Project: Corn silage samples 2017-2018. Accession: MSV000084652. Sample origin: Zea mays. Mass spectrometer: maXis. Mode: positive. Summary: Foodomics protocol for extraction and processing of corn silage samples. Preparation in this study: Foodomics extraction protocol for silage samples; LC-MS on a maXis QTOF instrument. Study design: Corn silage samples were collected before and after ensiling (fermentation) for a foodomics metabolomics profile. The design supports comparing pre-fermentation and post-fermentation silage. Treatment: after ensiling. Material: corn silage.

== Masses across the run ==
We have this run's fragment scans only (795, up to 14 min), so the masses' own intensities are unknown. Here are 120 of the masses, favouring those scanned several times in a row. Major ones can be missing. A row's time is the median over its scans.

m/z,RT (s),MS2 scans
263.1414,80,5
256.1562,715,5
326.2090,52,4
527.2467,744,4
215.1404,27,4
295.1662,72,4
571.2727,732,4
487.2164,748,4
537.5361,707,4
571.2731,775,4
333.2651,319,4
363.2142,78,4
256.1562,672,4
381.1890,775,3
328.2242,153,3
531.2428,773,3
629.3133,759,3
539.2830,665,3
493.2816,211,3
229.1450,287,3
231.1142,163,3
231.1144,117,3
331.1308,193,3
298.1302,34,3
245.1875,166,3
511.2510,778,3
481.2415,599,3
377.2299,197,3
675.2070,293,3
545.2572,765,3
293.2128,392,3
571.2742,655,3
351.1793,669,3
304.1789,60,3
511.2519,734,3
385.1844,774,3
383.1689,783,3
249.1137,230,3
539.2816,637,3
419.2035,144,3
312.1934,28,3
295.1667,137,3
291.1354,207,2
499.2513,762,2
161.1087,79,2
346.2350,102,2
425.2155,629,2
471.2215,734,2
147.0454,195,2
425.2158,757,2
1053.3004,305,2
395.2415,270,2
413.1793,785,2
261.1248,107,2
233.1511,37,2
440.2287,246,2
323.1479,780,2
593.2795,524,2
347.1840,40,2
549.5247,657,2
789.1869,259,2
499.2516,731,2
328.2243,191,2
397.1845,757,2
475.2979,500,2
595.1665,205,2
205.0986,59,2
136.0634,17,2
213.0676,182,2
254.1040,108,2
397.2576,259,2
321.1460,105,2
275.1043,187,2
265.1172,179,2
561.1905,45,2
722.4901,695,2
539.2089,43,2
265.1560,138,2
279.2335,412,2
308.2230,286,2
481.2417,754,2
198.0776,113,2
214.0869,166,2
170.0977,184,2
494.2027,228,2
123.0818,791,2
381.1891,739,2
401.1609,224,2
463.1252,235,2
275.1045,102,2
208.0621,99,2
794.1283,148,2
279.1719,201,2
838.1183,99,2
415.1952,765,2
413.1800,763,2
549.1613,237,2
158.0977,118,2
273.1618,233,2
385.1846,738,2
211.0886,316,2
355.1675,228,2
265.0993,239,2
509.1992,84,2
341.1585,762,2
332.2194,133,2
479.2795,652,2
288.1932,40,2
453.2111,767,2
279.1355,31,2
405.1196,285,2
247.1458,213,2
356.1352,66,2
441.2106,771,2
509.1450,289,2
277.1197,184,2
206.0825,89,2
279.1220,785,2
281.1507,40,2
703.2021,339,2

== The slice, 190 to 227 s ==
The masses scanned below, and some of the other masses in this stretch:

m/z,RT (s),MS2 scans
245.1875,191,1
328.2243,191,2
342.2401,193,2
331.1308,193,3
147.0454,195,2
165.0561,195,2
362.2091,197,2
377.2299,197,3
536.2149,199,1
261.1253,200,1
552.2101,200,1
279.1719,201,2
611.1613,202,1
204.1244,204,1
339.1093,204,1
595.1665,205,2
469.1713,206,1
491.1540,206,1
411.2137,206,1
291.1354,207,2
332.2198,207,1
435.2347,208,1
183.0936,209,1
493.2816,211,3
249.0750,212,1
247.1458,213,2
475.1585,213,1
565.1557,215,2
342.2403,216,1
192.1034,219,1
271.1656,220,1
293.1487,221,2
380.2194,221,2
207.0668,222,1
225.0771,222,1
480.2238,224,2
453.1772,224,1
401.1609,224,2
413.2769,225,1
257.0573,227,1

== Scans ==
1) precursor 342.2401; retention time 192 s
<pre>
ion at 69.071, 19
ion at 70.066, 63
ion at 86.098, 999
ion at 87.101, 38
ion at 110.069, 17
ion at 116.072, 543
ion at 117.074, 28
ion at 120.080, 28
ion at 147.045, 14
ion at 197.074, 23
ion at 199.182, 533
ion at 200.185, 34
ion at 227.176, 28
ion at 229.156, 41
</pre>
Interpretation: Tentatively Ile-Ile-Pro, CCC(C)C(N)C(=O)NC(C(=O)N1CCCC1C(=O)O)C(C)CC or a related isomer (C17H31N3O4, [M+H]+).
Peak assignments:
  m/z 229.156 C11H21N2O3+
  m/z 199.182 C11H23N2O+
  m/z 116.072 C5H10NO2+
  m/z 86.098 C5H12N+
  m/z 70.066 C4H8N+
Possible structures for C17H31N3O4 [M+H]+ (probability):
  25% Ile-Ile-Pro, CCC(C)C(N)C(=O)NC(C(=O)N1CCCC1C(=O)O)C(C)CC
  8% Ile-Leu-Pro, CCC(C)C(N)C(=O)NC(CC(C)C)C(=O)N1CCCC1C(=O)O
  5% Leu-Ile-Pro, CCC(C)C(NC(=O)C(N)CC(C)C)C(=O)N1CCCC1C(=O)O
  5% Leu-Leu-Pro, CC(C)CC(N)C(=O)NC(CC(C)C)C(=O)N1CCCC1C(=O)O
  57% something else

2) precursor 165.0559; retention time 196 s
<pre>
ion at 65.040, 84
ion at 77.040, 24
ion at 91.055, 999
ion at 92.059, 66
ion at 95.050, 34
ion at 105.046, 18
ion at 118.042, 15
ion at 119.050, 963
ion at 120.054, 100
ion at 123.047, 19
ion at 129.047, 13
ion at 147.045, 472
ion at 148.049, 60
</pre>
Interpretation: Ion formula C9H9O3+; adduct and structure open.
Peak assignments:
  m/z 147.045 C9H7O2+ loss of H2O
  m/z 119.050 C8H7O+ loss of CH2O2
  m/z 91.055 C7H7+ loss of C2H2O3
  m/z 65.040 C5H5+

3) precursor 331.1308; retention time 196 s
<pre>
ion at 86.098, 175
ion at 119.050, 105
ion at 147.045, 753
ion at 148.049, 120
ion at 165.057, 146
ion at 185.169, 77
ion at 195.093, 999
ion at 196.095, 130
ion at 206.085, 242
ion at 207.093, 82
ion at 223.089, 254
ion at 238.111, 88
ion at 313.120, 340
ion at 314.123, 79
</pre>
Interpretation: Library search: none. Candidate ion formulas, none certain: C17H19N2O5+, score 0.89. If right, neutral C17H18N2O5, [M+H]+. Under C17H19N2O5+: fragment formulas: 313.120 C17H17N2O4+, 238.111 C12H16NO4+, 223.089 C14H11N2O+, 207.093 C14H11N2+, 195.093 C13H11N2+, 165.057 C9H9O3+, 147.045 C9H7O2+, 119.050 C8H7O+, 86.098 C5H12N+. Mass differences fit H2O to 313.120.

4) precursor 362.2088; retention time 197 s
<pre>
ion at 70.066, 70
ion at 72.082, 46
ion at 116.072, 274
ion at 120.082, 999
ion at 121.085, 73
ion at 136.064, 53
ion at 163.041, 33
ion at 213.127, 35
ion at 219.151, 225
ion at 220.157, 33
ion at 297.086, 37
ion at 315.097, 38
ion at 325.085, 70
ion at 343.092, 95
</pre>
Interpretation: Tentatively Phe-Val-Pro, CC(C)C(NC(=O)C(N)Cc1ccccc1)C(=O)N1CCCC1C(=O)O or a related isomer (C19H27N3O4, [M+H]+). Class: Carboxylic acids and derivatives.
Peak assignments:
  m/z 219.151 C13H19N2O+
  m/z 120.082 C8H10N+
  m/z 116.072 C5H10NO2+
  m/z 72.082 C4H10N+
  m/z 70.066 C4H8N+

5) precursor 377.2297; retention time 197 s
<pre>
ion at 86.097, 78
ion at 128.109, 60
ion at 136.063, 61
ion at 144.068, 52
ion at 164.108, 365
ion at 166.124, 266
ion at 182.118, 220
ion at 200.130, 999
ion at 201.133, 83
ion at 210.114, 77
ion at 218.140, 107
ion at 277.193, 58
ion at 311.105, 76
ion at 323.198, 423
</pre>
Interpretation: C17H33N2O7+; most likely C17H32N2O7 as [M+H]+. No structure assigned.
Peak assignments:
  m/z 323.198 C17H27N2O4+ loss of 3 H2O
  m/z 277.193 C16H25N2O2+
  m/z 218.140 C10H20NO4+
  m/z 200.130 C10H18NO3+
  m/z 182.118 C10H16NO2+
  m/z 166.124 C10H16NO+
  m/z 164.108 C10H14NO+
  m/z 144.068 C6H10NO3+
  m/z 128.109 C7H14NO+
  m/z 86.097 C5H12N+

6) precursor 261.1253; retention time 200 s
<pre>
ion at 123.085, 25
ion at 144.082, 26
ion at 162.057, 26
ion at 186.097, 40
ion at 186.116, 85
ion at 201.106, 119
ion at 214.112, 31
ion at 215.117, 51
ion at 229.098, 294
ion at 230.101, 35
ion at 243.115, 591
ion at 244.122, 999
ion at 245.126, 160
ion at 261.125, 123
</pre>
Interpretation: C14H17N2O3+; most likely C14H16N2O3 as [M+H]+. No structure assigned.
Peak assignments:
  m/z 261.125 precursor
  m/z 243.115 C14H15N2O2+ loss of H2O
  m/z 229.098 C13H13N2O2+ loss of CH4O
  m/z 201.106 C12H13N2O+ loss of C2H4O2

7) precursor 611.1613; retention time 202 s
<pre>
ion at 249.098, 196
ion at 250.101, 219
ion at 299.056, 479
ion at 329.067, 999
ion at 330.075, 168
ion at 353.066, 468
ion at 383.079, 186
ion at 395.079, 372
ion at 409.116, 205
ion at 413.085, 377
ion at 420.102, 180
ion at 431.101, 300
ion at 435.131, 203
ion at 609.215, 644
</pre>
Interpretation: Ion formula probably C27H31O16+.
Peak assignments:
  m/z 435.131 C21H23O10+
  m/z 431.101 C21H19O10+
  m/z 409.116 C19H21O10+
  m/z 383.079 C20H15O8+
  m/z 353.066 C19H13O7+
  m/z 329.067 C17H13O7+
  m/z 299.056 C16H11O6+
  m/z 249.098 C10H17O7+

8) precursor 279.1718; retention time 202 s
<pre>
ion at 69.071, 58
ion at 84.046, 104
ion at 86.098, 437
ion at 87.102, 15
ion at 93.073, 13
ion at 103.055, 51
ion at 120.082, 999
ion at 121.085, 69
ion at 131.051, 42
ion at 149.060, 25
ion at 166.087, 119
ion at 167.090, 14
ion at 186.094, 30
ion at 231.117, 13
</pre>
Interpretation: Tentatively H-Phe-Leu-OH, CC(C)CC(NC(=O)C(N)Cc1ccccc1)C(=O)O or a related isomer (C15H22N2O3, [M+H]+).
Peak assignments:
  m/z 166.087 C9H12NO2+
  m/z 131.051 C9H7O+
  m/z 120.082 C8H10N+
  m/z 103.055 C8H7+
  m/z 86.098 C5H12N+
  m/z 84.046 C4H6NO+
  m/z 69.071 C5H9+

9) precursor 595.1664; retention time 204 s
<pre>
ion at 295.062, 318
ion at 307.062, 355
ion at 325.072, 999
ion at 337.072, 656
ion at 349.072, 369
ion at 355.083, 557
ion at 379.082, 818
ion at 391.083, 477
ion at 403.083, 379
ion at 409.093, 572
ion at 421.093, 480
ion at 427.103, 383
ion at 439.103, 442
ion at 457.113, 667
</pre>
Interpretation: Neutral formula C27H30O15 ([M+H]+); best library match Vicenin 2, SMILES O=c1cc(-c2ccc(O)cc2)oc2c(C3OC(CO)C(O)C(O)C3O)c(O)c(C3OC(CO)C(O)C(O)C3O)c(O)c12. Alternative with the same formula: 5,7-dihydroxy-3-(4-hydroxyphenyl)-6,8-bis[3,4,5-trihydroxy-6-(hydroxymethyl)oxan-2-yl]chromen-4-one (O=c1c(-c2ccc(O)cc2)coc2c(C3OC(CO)C(O)C(O)C3O)c(O)c(C3OC(CO)C(O)C(O)C3O)c(O)c12).
Peak assignments:
  m/z 427.103 C22H19O9+
  m/z 355.083 C19H15O7+
  m/z 337.072 C19H13O6+
  m/z 325.072 C18H13O6+
  m/z 307.062 C18H11O5+
  m/z 295.062 C17H11O5+

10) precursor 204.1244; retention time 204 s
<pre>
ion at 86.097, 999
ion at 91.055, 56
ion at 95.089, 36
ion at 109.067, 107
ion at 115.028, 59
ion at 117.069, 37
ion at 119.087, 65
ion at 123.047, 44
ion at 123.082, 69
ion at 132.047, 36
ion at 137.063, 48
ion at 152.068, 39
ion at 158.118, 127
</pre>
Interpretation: Ion formula C9H18NO4+; adduct and structure open. Class: Carboxylic acids and derivatives.
Peak assignments:
  m/z 158.118 C8H16NO2+ loss of CH2O2
  m/z 123.082 C8H11O+
  m/z 91.055 C7H7+
  m/z 86.097 C5H12N+

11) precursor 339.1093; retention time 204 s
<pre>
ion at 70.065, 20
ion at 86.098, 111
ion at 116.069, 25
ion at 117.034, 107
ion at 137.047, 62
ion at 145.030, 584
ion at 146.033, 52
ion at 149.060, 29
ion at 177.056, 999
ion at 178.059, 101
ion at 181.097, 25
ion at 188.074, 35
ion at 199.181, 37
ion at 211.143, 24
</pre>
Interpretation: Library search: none. No formula scored well. Mass differences fit C6H10O5 to 177.056. By mass alone: 86.098 C5H12N+.

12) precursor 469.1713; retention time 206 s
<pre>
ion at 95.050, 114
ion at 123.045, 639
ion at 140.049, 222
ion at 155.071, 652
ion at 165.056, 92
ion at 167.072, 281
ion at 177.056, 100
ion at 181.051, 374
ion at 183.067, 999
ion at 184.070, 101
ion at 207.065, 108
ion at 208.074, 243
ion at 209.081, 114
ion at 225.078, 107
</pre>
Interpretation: C22H29O11+; most likely C22H28O11 as [M+H]+. No structure assigned.
Peak assignments:
  m/z 225.078 C11H13O5+
  m/z 183.067 C9H11O4+
  m/z 181.051 C9H9O4+
  m/z 177.056 C10H9O3+
  m/z 167.072 C9H11O3+
  m/z 165.056 C9H9O3+
  m/z 155.071 C8H11O3+
  m/z 123.045 C7H7O2+
  m/z 95.050 C6H7O+
Possible structures for C22H28O11 [M+H]+ (probability):
  13% COc1cc(C(=O)C(CO)Oc2c(OC)cc(C(O)C(O)CO)cc2OC)cc(OC)c1O (in silico)
  87% something else

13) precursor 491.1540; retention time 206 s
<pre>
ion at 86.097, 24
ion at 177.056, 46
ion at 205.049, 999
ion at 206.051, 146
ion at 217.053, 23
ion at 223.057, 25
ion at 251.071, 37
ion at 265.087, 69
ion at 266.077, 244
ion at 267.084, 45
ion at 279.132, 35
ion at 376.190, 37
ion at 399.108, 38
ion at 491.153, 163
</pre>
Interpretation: Appears at about the same time as scan 12, and together they fit one molecule, C22H28O11, as [M+H]+ there and [M+Na]+ here. So this ion is probably C22H28NaO11+.
Peak assignments:
  m/z 491.153 precursor
  m/z 267.084 C20H11O+
  m/z 205.049 C9H10NaO4+
  m/z 177.056 C10H9O3+

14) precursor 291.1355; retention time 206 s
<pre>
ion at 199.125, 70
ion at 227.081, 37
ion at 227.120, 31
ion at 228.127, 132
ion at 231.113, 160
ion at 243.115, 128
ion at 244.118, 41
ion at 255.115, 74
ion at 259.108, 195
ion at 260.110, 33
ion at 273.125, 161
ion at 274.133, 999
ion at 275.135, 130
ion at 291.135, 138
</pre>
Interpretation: C15H19N2O4+; most likely C15H18N2O4 as [M+H]+. No structure assigned.
Peak assignments:
  m/z 291.135 precursor
  m/z 273.125 C15H17N2O3+ loss of H2O
  m/z 259.108 C14H15N2O3+ loss of CH4O
  m/z 255.115 C15H15N2O2+ loss of 2 H2O
  m/z 243.115 C14H15N2O2+ loss of CH4O2
  m/z 231.113 C13H15N2O2+ loss of C2H4O2
  m/z 199.125 C13H15N2+ loss of C2H4O4
Possible structures for C15H18N2O4 [M+H]+ (probability):
  45% COc1ccc(-c2c(C)n([O-])c(C)c(C)[n+]2=O)cc1OC
  55% something else

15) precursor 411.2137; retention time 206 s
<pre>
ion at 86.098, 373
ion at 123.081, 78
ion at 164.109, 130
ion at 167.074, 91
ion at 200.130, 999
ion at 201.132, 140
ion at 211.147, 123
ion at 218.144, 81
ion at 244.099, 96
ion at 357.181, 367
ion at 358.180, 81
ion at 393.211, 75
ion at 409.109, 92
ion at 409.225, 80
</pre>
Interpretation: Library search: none. No formula scored well. Mass differences fit 3 H2O to 357.181. By mass alone: 164.109 C10H14NO+, 86.098 C5H12N+.

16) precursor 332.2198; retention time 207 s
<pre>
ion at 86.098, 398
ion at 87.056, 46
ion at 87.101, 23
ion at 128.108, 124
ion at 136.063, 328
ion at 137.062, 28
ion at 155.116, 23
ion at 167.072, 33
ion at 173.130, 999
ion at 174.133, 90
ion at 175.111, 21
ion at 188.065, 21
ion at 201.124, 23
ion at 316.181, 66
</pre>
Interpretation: C15H30N3O5+; most likely C15H29N3O5 as [M+H]+. No structure assigned.
Peak assignments:
  m/z 173.130 C8H17N2O2+
  m/z 136.063 C4H10NO4+
  m/z 128.108 C7H14NO+
  m/z 87.056 C3H7N2O+
  m/z 86.098 C5H12N+
Possible structures for C15H29N3O5 [M+H]+ (probability):
  16% Ser-Ile-Ile, CCC(C)C(NC(=O)C(NC(=O)C(N)CO)C(C)CC)C(=O)O
  10% Ser-Ile-Leu, CCC(C)C(NC(=O)C(N)CO)C(=O)NC(CC(C)C)C(=O)O
  4% Ser-Leu-Leu, CC(C)CC(NC(=O)C(CC(C)C)NC(=O)C(N)CO)C(=O)O
  4% Ser-Leu-Ile, CCC(C)C(NC(=O)C(CC(C)C)NC(=O)C(N)CO)C(=O)O
  66% something else

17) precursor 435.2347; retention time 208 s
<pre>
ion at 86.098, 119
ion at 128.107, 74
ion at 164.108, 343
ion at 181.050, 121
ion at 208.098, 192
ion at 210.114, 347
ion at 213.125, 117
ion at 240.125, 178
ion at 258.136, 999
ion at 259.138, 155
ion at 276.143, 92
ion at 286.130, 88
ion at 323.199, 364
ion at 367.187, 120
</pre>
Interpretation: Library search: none. No formula scored well. By mass alone: 86.098 C5H12N+.

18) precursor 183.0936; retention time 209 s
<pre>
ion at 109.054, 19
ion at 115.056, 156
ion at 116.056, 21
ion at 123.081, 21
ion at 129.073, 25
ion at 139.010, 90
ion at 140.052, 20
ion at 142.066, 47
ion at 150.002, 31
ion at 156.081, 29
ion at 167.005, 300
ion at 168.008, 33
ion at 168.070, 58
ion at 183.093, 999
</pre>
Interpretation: Ion formula probably C12H11N2+.

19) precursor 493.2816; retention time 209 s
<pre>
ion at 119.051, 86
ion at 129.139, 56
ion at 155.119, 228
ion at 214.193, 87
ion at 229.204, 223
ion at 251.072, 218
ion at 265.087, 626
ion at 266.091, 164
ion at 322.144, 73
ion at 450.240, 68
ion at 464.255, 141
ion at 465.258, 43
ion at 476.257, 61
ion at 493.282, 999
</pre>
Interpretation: Tentatively O=C1C2c3cc(ccc3OC2c2ccc(O)cc2)C2CC(O)=NCCCN1CCCCNCCCN2 or a related isomer (C28H36N4O4, [M+H]+).
Peak assignments:
  m/z 493.282 precursor
  m/z 476.257 C28H34N3O4+ loss of NH3
  m/z 464.255 C27H34N3O4+ loss of CH3N
  m/z 450.240 C26H32N3O4+ loss of C2H5N
  m/z 322.144 C20H20NO3+
  m/z 265.087 C17H13O3+
  m/z 251.072 C16H11O3+
  m/z 229.204 C11H25N4O+
  m/z 214.193 C11H24N3O+
  m/z 155.119 C8H15N2O+
  m/z 129.139 C7H17N2+
  m/z 119.051 C8H7O+
Possible structures for C28H36N4O4 [M+H]+ (probability):
  35% O=C1C2c3cc(ccc3OC2c2ccc(O)cc2)C2CC(O)=NCCCN1CCCCNCCCN2
  12% O=C1CC2NCCCNCCCCN(CCCN1)C(=O)C=Cc1ccc(O)c(c1)Oc1ccc2cc1
  11% O=C1CC2NCCCNCCCCN(CCCN1)C(=O)C1c3c(cccc32)OC1c1ccc(O)cc1
  6% O=C1CC2NCCCCNCCCN(CCCN1)C(=O)C1c3cc2ccc3OC1c1ccc(O)cc1
  36% something else

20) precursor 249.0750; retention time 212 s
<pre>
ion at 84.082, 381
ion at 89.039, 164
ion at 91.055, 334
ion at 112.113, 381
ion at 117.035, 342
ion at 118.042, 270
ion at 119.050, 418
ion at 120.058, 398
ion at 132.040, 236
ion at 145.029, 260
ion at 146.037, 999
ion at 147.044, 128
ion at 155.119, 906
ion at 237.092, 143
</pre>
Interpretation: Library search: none. No formula scored well. By mass alone: 91.055 C7H7+, 89.039 C7H5+, 84.082 C5H10N+.

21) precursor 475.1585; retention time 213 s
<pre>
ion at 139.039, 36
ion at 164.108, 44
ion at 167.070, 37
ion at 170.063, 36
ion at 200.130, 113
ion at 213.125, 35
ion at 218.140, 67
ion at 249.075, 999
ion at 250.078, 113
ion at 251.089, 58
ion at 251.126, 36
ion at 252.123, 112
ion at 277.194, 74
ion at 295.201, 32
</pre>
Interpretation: Ion formula probably C22H28NaO10+. This scan alone may not settle the call.
Peak assignments:
  m/z 251.089 C20H11+
  m/z 249.075 C11H14NaO5+

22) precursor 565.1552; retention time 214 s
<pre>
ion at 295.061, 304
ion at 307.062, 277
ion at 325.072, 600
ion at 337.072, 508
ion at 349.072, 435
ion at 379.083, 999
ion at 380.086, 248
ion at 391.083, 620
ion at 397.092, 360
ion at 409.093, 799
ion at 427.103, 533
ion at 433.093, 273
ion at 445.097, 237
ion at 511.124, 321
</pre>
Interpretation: Ion formula C26H29O14+; adduct and structure open.
Peak assignments:
  m/z 511.124 C26H23O11+ loss of 3 H2O
  m/z 445.097 C25H17O8+
  m/z 433.093 C24H17O8+
  m/z 427.103 C22H19O9+
  m/z 397.092 C21H17O8+
  m/z 337.072 C19H13O6+
  m/z 325.072 C18H13O6+
  m/z 307.062 C18H11O5+
  m/z 295.061 C17H11O5+

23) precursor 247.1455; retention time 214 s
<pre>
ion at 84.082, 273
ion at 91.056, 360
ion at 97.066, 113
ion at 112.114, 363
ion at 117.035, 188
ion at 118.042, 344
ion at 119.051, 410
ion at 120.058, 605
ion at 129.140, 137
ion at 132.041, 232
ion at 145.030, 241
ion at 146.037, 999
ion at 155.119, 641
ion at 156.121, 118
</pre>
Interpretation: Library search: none. Candidate ion formulas, none certain: C14H19N2O2+, score 0.68. Under C14H19N2O2+: assigned ions: 155.119 C8H15N2O+, 145.030 C9H5O2+, 119.051 C8H7O+, 117.035 C8H5O+, 112.114 C7H14N+, 97.066 C6H9O+, 91.056 C7H7+, 84.082 C5H10N+.

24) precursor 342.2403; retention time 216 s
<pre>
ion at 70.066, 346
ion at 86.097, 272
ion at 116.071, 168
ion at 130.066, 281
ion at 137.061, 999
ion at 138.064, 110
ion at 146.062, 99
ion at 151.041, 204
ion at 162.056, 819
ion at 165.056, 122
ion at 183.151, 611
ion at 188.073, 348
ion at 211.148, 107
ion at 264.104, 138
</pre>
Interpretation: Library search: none. No formula scored well. By mass alone: 130.066 C9H8N+, 116.071 C5H10NO2+, 86.097 C5H12N+, 70.066 C4H8N+.

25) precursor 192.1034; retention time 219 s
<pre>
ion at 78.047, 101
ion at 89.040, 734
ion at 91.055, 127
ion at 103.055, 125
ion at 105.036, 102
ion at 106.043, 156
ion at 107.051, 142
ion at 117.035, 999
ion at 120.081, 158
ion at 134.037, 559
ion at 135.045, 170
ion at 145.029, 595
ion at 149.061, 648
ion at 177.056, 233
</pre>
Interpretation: Ion formula probably C11H14NO2+.
Peak assignments:
  m/z 149.061 C9H9O2+ loss of C2H5N
  m/z 135.045 C8H7O2+ loss of C3H7N
  m/z 120.081 C8H10N+ loss of C3H4O2
  m/z 117.035 C8H5O+ loss of C3H9NO
  m/z 107.051 C7H7O+ loss of C4H7NO
  m/z 105.036 C7H5O+ loss of C4H9NO
  m/z 103.055 C8H7+ loss of C3H7NO2
  m/z 91.055 C7H7+
  m/z 89.040 C7H5+

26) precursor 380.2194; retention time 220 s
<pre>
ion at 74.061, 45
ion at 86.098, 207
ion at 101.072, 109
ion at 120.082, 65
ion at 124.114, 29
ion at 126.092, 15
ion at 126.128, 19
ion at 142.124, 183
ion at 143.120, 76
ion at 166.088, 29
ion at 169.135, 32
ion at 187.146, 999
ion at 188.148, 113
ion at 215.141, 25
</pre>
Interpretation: C19H30N3O5+; most likely C19H29N3O5 as [M+H]+. No structure assigned.
Peak assignments:
  m/z 187.146 C9H19N2O2+
  m/z 143.120 C7H15N2O+
  m/z 142.124 C8H16NO+
  m/z 120.082 C8H10N+
  m/z 101.072 C4H9N2O+
  m/z 86.098 C5H12N+
  m/z 74.061 C3H8NO+
Possible structures for C19H29N3O5 [M+H]+ (probability):
  44% Thr-Ile-Phe, CCC(C)C(NC(=O)C(N)C(C)O)C(=O)NC(Cc1ccccc1)C(=O)O
  7% Thr-Leu-Phe, CC(C)CC(NC(=O)C(N)C(C)O)C(=O)NC(Cc1ccccc1)C(=O)O
  49% something else

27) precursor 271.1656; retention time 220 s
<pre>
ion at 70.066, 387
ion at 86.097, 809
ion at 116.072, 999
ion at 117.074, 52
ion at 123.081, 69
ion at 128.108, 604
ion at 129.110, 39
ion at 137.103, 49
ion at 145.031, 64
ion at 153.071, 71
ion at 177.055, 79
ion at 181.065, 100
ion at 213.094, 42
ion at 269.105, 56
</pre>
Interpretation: C13H23N2O4+; most likely C13H22N2O4 as [M+H]+. No structure assigned.
Peak assignments:
  m/z 153.071 C12H9+
  m/z 145.031 C9H5O2+
  m/z 128.108 C7H14NO+
  m/z 123.081 C8H11O+
  m/z 116.072 C5H10NO2+
  m/z 86.097 C5H12N+
  m/z 70.066 C4H8N+
Possible structures for C13H22N2O4 [M+H]+ (probability):
  10% CC(=O)NC(CC(C)C)C(=O)N1CCCC1C(=O)O
  7% CCC(C)C(NC(C)=O)C(=O)N1CCCC1C(=O)O (in silico)
  83% something else

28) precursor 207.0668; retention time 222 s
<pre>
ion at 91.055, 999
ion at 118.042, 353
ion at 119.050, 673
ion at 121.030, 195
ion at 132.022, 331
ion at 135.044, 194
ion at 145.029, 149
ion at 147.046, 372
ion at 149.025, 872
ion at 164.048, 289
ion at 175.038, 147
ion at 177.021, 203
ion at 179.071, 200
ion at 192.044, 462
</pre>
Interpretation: Ion formula C11H11O4+; adduct and structure open.
Peak assignments:
  m/z 179.071 C10H11O3+ loss of CO
  m/z 177.021 C9H5O4+ loss of C2H6
  m/z 149.025 C8H5O3+ loss of C3H6O
  m/z 147.046 C9H7O2+ loss of C2H4O2
  m/z 145.029 C9H5O2+ loss of C2H6O2
  m/z 135.044 C8H7O2+ loss of C3H4O2
  m/z 121.030 C7H5O2+ loss of C4H6O2
  m/z 119.050 C8H7O+ loss of C3H4O3
  m/z 91.055 C7H7+

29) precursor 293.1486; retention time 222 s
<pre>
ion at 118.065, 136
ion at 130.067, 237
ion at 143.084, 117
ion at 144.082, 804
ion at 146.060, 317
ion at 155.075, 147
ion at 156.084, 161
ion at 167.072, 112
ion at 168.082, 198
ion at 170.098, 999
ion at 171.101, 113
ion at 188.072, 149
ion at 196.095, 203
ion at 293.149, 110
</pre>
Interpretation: Comes out with scan 27, and the two masses fit one molecule, C13H22N2O4, as [M+H]+ there and [M+Na]+ here. The ion is then C13H22N2NaO4+.
Peak assignments:
  m/z 293.149 precursor
  m/z 196.095 C8H15NNaO3+ loss of C5H7NO
  m/z 188.072 C11H10NO2+
  m/z 170.098 C12H12N+
  m/z 168.082 C12H10N+
  m/z 167.072 C9H11O3+
  m/z 156.084 C11H10N+
  m/z 144.082 C10H10N+
  m/z 130.067 C9H8N+
  m/z 118.065 C6H9NNa+

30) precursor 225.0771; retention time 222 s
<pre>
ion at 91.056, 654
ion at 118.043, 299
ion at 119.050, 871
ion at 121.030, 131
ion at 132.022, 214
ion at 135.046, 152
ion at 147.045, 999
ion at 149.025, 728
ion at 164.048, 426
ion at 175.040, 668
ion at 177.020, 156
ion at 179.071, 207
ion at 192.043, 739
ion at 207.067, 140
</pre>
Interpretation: Neutral formula C11H12O5 ([M+H]+); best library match Sinapic acid, SMILES COc1cc(C=CC(=O)O)cc(OC)c1O. Isomers are not excluded.
Peak assignments:
  m/z 207.067 C11H11O4+ loss of H2O
  m/z 179.071 C10H11O3+ loss of CH2O2
  m/z 177.020 C9H5O4+
  m/z 175.040 C10H7O3+
  m/z 149.025 C8H5O3+ loss of C3H8O2
  m/z 147.045 C9H7O2+ coumaroyl acylium
  m/z 135.046 C8H7O2+ loss of C3H6O3
  m/z 121.030 C7H5O2+
  m/z 119.050 C8H7O+
  m/z 91.056 C7H7+ benzyl/tropylium

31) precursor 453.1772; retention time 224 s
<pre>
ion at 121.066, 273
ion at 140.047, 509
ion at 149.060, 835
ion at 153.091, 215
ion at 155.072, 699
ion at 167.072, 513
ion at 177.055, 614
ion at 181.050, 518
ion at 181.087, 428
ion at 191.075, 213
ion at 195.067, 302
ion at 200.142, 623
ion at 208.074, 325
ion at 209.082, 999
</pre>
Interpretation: Ion formula probably C22H29O10+.
Peak assignments:
  m/z 209.082 C11H13O4+
  m/z 195.067 C10H11O4+
  m/z 181.087 C10H13O3+
  m/z 181.050 C9H9O4+
  m/z 177.055 C10H9O3+
  m/z 167.072 C9H11O3+
  m/z 155.072 C8H11O3+
  m/z 153.091 C9H13O2+
  m/z 149.060 C9H9O2+
  m/z 121.066 C8H9O+

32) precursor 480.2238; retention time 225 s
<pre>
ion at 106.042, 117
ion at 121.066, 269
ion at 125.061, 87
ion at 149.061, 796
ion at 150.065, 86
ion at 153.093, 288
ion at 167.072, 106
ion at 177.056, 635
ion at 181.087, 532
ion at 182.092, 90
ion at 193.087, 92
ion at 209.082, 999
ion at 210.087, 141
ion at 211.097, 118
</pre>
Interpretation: C24H34NO9+; most likely C24H30O9 as [M+NH4]+. No structure assigned.
Peak assignments:
  m/z 211.097 C11H15O4+
  m/z 209.082 C11H13O4+
  m/z 193.087 C11H13O3+
  m/z 181.087 C10H13O3+
  m/z 177.056 C10H9O3+
  m/z 167.072 C9H11O3+
  m/z 153.093 C9H13O2+
  m/z 149.061 C9H9O2+
  m/z 125.061 C7H9O2+
  m/z 121.066 C8H9O+

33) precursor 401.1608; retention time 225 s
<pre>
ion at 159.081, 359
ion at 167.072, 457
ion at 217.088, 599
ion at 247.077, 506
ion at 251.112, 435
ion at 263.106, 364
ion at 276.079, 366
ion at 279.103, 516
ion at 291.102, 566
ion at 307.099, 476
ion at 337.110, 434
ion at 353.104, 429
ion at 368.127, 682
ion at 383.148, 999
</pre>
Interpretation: C22H25O7+; most likely C22H24O7 as [M+H]+. No structure assigned.
Peak assignments:
  m/z 353.104 C20H17O6+
  m/z 337.110 C20H17O5+
  m/z 307.099 C19H15O4+
  m/z 291.102 C19H15O3+
  m/z 279.103 C18H15O3+
  m/z 217.088 C13H13O3+
  m/z 167.072 C9H11O3+
  m/z 159.081 C11H11O+

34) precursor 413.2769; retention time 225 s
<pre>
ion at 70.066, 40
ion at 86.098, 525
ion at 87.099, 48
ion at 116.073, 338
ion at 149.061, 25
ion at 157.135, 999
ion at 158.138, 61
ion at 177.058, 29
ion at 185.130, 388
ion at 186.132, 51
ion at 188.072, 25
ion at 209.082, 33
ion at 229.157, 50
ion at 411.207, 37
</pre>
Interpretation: Tentatively CCC(C)C(N)C(=O)NC(CC(C)C)C(=O)NC(C)C(=O)N1CCCC1C(=O)O or a related isomer (C20H36N4O5, [M+H]+).
Peak assignments:
  m/z 229.157 C11H21N2O3+
  m/z 185.130 C9H17N2O2+
  m/z 157.135 C8H17N2O+
  m/z 116.073 C5H10NO2+
  m/z 86.098 C5H12N+
  m/z 70.066 C4H8N+

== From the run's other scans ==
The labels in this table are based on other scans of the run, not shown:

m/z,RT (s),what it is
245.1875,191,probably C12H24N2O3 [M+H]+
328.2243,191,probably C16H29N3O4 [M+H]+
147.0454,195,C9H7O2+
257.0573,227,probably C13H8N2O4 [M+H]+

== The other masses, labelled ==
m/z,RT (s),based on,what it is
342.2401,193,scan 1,"tentatively Ile-Ile-Pro or an isomer, C17H31N3O4 [M+H]+"
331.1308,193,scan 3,unlabelled
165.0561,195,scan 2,C9H9O3+
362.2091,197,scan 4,"tentatively Phe-Val-Pro or an isomer, C19H27N3O4 [M+H]+"
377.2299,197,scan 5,probably C17H32N2O7 [M+H]+
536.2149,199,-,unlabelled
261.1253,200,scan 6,probably C14H16N2O3 [M+H]+
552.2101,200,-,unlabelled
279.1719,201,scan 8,"tentatively H-Phe-Leu-OH or an isomer, C15H22N2O3 [M+H]+"
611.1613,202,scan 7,tentatively C27H31O16+
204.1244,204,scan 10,C9H18NO4+
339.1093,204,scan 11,unlabelled
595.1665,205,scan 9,"putatively Vicenin 2 or an isomer, C27H30O15 [M+H]+"
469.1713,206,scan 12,probably C22H28O11 [M+H]+
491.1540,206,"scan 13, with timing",probably [M+Na]+ of the molecule that gives 469.1713 (C22H28O11)
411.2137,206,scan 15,unlabelled
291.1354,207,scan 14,probably C15H18N2O4 [M+H]+
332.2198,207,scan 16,probably C15H29N3O5 [M+H]+
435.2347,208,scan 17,unlabelled
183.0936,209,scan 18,tentatively C12H11N2+
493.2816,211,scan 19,"tentatively O=C1C2c3cc(ccc3OC2c2ccc(O)cc2)C2CC(O)=NCCCN1CCCCNCCCN2 or an isomer, C28H36N4O4 [M+H]+"
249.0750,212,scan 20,unlabelled
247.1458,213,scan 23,unlabelled
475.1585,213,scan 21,tentatively C22H28NaO10+
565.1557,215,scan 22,C26H29O14+
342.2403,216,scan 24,unlabelled
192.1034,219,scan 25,tentatively C11H14NO2+
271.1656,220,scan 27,probably C13H22N2O4 [M+H]+
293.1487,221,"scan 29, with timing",probably [M+Na]+ of the molecule that gives 271.1656 (C13H22N2O4)
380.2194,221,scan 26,probably C19H29N3O5 [M+H]+
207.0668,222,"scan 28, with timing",probably [M+H-H2O]+ of the molecule that gives 225.0771 (putatively Sinapic acid)
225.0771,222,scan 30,"putatively Sinapic acid, C11H12O5 [M+H]+"
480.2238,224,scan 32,probably C24H30O9 [M+NH4]+
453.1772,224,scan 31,tentatively C22H29O10+
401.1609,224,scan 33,probably C22H24O7 [M+H]+
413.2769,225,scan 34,"tentatively CCC(C)C(N)C(=O)NC(CC(C)C)C(=O)NC(C)C(=O)N1CCCC1C(=O)O or an isomer, C20H36N4O5 [M+H]+"

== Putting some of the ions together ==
- At 206 s, 2 masses probably come from one molecule, C22H28O11: 469.1713 [M+H]+ and 491.1540 [M+Na]+.
- At 220 s, 2 masses probably come from one molecule, C13H22N2O4: 271.1656 [M+H]+ and 293.1487 [M+Na]+.
- At 222 s, 2 masses probably come from one molecule, putatively Sinapic acid (C11H12O5): 225.0771 [M+H]+ and 207.0668 [M+H-H2O]+.